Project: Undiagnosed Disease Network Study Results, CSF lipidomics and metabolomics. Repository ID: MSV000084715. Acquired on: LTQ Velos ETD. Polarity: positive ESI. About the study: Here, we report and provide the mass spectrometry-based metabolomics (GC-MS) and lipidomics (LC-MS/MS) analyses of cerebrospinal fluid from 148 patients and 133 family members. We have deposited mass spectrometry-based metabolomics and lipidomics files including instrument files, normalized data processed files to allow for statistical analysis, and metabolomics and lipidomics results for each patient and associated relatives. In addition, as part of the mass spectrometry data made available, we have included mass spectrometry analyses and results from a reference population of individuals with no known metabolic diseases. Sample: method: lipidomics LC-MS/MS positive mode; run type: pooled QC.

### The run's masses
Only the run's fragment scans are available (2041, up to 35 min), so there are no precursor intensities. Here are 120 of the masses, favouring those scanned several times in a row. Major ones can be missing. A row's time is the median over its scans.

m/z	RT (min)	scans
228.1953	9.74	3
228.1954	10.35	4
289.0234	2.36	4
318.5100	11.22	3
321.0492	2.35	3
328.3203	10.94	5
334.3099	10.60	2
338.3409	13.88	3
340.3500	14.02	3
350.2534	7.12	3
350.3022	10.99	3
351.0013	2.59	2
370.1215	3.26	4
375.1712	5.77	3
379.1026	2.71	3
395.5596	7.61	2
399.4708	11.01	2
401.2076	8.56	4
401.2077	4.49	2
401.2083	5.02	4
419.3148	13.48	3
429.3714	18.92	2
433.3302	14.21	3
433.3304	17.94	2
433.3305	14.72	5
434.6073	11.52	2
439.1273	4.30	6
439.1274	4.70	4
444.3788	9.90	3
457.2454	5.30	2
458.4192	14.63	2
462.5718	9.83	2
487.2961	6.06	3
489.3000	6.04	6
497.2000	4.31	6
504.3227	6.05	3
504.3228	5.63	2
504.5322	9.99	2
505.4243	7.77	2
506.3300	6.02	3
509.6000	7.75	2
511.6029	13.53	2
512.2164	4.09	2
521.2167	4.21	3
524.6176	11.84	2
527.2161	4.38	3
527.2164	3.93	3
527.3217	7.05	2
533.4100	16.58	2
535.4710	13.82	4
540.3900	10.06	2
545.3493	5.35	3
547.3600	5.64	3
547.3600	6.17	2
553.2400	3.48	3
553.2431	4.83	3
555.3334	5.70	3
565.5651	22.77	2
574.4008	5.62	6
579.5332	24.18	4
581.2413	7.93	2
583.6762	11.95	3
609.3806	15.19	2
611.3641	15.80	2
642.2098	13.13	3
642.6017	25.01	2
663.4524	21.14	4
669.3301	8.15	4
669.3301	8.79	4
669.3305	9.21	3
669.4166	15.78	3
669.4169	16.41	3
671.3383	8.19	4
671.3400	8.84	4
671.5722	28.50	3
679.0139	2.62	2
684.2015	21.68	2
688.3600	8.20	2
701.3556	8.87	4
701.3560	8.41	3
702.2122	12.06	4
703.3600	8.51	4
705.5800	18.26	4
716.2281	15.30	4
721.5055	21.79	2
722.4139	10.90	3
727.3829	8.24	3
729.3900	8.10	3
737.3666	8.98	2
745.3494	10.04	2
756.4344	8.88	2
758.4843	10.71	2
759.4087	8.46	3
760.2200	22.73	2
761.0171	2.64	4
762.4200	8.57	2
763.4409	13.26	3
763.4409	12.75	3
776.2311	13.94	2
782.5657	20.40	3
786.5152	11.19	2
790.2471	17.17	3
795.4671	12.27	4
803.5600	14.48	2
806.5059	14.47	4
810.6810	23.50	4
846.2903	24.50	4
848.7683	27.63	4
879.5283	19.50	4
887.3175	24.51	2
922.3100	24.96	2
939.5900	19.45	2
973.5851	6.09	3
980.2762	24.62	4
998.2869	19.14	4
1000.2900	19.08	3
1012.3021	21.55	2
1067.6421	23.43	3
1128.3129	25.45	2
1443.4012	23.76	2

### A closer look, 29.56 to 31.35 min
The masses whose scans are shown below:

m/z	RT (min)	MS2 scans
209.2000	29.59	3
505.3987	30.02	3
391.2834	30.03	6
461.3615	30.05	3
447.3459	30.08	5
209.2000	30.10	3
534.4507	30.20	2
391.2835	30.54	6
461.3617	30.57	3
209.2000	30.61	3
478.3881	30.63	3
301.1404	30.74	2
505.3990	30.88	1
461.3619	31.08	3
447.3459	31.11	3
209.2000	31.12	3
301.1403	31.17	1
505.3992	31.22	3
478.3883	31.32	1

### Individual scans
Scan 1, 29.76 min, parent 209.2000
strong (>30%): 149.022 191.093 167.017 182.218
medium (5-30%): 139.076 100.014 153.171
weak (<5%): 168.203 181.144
Tentative composition C13H25N2+. This scan alone may not settle the call. Some main peaks are unassigned, so the spectrum may be mixed.

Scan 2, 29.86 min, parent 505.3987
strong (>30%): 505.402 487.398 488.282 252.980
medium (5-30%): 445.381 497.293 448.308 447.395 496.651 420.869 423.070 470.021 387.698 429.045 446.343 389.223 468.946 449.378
Tentative composition C30H53N2O4+. This scan alone may not settle the call. Some main peaks are unassigned, so the spectrum may be mixed.

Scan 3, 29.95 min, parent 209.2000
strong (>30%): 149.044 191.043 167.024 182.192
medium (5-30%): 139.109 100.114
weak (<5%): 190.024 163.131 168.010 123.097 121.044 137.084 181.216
Tentative composition C13H25N2+. This scan alone may not settle the call. Some main peaks are unassigned, so the spectrum may be mixed.

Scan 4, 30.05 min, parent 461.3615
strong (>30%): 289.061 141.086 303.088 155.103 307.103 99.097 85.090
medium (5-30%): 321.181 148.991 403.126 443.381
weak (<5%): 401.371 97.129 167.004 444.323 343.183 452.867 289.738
Tentative composition C29H49O4+. Another ion of the same compound would help confirm this. Some main peaks are unassigned, so the spectrum may be mixed.

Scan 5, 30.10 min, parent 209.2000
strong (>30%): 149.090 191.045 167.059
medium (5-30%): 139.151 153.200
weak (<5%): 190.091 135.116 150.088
Reads as siloxane background ion. This scan alone may not settle the call. Confidence 0.67.

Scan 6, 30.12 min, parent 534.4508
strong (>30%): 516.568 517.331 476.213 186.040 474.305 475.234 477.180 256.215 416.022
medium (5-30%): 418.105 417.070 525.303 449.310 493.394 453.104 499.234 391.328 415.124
Tentative composition C33H60NO4+. This scan alone may not settle the call. Some main peaks are unassigned, so the spectrum may be mixed.

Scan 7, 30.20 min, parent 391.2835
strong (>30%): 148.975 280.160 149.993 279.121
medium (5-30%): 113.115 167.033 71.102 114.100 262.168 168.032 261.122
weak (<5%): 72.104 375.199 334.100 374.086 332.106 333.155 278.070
Tentative composition C24H39O4+. This scan alone may not settle the call. Some main peaks are unassigned, so the spectrum may be mixed.

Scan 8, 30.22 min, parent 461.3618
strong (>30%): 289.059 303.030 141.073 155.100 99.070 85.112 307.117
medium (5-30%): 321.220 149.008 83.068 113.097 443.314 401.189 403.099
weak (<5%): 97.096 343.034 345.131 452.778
Tentative composition C29H49O4+. Another ion of the same compound would help confirm this. Some main peaks are unassigned, so the spectrum may be mixed.

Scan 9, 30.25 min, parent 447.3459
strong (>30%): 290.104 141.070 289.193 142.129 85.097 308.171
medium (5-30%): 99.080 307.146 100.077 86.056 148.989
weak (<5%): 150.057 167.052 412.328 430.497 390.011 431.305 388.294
Tentative composition C28H47O4+. Some main peaks are unassigned, so the spectrum may be mixed.

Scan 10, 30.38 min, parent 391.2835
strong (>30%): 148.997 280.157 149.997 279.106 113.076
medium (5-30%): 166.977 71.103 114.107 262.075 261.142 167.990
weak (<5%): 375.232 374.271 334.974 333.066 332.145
The ion is C24H39O4+. This scan alone may not settle the call. Some main peaks are unassigned, so the spectrum may be mixed.

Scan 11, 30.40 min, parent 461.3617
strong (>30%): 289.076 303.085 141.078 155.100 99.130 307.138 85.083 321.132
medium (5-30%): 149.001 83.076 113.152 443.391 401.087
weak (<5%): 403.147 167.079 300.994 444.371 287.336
Tentative composition C29H49O4+. Another ion of the same compound would help confirm this. Some main peaks are unassigned, so the spectrum may be mixed.

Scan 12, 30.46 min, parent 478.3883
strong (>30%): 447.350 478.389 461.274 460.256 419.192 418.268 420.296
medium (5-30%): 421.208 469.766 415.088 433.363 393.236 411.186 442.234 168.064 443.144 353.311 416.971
Tentative composition C29H52NO4+. This scan alone may not settle the call. Some main peaks are unassigned, so the spectrum may be mixed.

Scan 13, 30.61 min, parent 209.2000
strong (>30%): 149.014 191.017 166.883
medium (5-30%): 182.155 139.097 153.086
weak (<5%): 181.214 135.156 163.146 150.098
Tentative composition C13H25N2+. This scan alone may not settle the call. Some main peaks are unassigned, so the spectrum may be mixed.

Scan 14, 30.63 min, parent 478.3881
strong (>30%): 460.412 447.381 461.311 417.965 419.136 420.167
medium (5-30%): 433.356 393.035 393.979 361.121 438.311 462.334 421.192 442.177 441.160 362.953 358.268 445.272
Tentative composition C29H52NO4+. Some main peaks are unassigned, so the spectrum may be mixed.

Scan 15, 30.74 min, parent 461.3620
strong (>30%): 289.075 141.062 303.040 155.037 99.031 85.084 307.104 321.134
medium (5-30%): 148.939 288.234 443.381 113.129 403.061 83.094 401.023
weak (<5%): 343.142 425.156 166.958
Tentative composition C29H49O4+. Another ion of the same compound would help confirm this. Some main peaks are unassigned, so the spectrum may be mixed.

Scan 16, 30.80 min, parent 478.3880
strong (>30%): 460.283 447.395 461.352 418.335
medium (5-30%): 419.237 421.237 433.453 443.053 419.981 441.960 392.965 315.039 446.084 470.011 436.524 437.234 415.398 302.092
Tentative composition C29H52NO4+. Some main peaks are unassigned, so the spectrum may be mixed.

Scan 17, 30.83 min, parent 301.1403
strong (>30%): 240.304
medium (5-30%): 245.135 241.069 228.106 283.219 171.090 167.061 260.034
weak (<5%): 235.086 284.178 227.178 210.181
The ion is C16H22NaO4+. Another ion of the same compound would help confirm this.

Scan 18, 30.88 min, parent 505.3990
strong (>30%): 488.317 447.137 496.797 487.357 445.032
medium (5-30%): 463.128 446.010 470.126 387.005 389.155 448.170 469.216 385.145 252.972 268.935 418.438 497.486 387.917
Tentative composition C30H53N2O4+. This scan alone may not settle the call. Some main peaks are unassigned, so the spectrum may be mixed.

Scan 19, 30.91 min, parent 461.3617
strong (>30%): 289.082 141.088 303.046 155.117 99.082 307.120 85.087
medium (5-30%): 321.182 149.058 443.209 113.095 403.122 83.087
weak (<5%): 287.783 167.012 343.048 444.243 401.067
Tentative composition C29H49O4+. Another ion of the same compound would help confirm this. Some main peaks are unassigned, so the spectrum may be mixed.

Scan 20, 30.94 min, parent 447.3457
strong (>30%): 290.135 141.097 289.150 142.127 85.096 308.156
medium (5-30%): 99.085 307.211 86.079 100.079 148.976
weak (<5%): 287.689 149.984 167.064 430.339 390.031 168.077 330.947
Tentative composition C28H47O4+. This scan alone may not settle the call. Some main peaks are unassigned, so the spectrum may be mixed.

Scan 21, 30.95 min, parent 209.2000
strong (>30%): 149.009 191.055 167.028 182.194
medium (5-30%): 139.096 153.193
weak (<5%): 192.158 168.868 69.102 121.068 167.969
Tentative composition C13H25N2+. This scan alone may not settle the call. Some main peaks are unassigned, so the spectrum may be mixed.

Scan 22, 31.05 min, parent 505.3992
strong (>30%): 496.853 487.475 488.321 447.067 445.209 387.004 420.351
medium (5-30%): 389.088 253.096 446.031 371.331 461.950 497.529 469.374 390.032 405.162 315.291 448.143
Tentative composition C30H53N2O4+. This scan alone may not settle the call. Some main peaks are unassigned, so the spectrum may be mixed.

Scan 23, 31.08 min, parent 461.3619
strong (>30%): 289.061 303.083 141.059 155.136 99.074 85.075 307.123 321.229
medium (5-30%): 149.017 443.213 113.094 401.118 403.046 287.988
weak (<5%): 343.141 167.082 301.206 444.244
Tentative composition C29H49O4+. Another ion of the same compound would help confirm this. Some main peaks are unassigned, so the spectrum may be mixed.

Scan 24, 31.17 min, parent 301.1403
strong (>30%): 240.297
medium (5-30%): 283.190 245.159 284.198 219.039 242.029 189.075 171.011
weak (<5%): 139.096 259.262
Tentative composition C16H22NaO4+. This scan alone may not settle the call.

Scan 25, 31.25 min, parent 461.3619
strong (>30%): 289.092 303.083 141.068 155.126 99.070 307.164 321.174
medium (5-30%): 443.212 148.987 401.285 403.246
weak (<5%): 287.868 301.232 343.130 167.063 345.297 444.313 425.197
Tentative composition C29H49O4+. Another ion of the same compound would help confirm this. Some main peaks are unassigned, so the spectrum may be mixed.

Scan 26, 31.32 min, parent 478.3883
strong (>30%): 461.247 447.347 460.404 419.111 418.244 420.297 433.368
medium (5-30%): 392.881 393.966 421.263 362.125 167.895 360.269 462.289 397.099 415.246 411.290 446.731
Tentative composition C29H52NO4+. Some main peaks are unassigned, so the spectrum may be mixed.

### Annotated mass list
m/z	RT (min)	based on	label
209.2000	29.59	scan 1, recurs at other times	tentatively C13H25N2+ (the spectrum may be mixed) (perhaps background, or a peak's tail)
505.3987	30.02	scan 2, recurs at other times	tentatively C30H53N2O4+ (the spectrum may be mixed) (perhaps background, or a peak's tail)
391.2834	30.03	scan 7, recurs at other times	tentatively C24H39O4+ (the spectrum may be mixed) (perhaps background, or a peak's tail)
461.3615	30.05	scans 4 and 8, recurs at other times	tentatively C29H49O4+ (the spectrum may be mixed) (perhaps background, or a peak's tail)
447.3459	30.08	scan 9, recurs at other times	tentatively C28H47O4+ (the spectrum may be mixed) (perhaps background, or a peak's tail)
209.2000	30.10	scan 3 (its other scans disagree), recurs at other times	tentatively C13H25N2+ (the spectrum may be mixed) (perhaps background, or a peak's tail)
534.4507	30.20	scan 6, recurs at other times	tentatively C33H60NO4+ (the spectrum may be mixed) (perhaps background, or a peak's tail)
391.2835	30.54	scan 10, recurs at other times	probably C24H39O4+ (the spectrum may be mixed) (perhaps background, or a peak's tail)
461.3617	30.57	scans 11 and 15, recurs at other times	tentatively C29H49O4+ (the spectrum may be mixed) (perhaps background, or a peak's tail)
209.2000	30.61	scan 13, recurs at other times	tentatively C13H25N2+ (the spectrum may be mixed) (perhaps background, or a peak's tail)
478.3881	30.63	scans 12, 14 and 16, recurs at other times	tentatively C29H52NO4+ (the spectrum may be mixed) (perhaps background, or a peak's tail)
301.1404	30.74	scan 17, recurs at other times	probably C16H22NaO4+ (perhaps background, or a peak's tail)
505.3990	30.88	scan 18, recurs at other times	tentatively C30H53N2O4+ (the spectrum may be mixed) (perhaps background, or a peak's tail)
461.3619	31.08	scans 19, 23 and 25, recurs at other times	tentatively C29H49O4+ (the spectrum may be mixed) (perhaps background, or a peak's tail)
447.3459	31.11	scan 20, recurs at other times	tentatively C28H47O4+ (the spectrum may be mixed) (perhaps background, or a peak's tail)
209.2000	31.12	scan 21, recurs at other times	tentatively C13H25N2+ (the spectrum may be mixed) (perhaps background, or a peak's tail)
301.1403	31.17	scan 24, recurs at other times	tentatively C16H22NaO4+ (perhaps background, or a peak's tail)
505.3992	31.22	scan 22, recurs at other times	tentatively C30H53N2O4+ (the spectrum may be mixed) (perhaps background, or a peak's tail)
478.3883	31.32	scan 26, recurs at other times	tentatively C29H52NO4+ (the spectrum may be mixed) (perhaps background, or a peak's tail)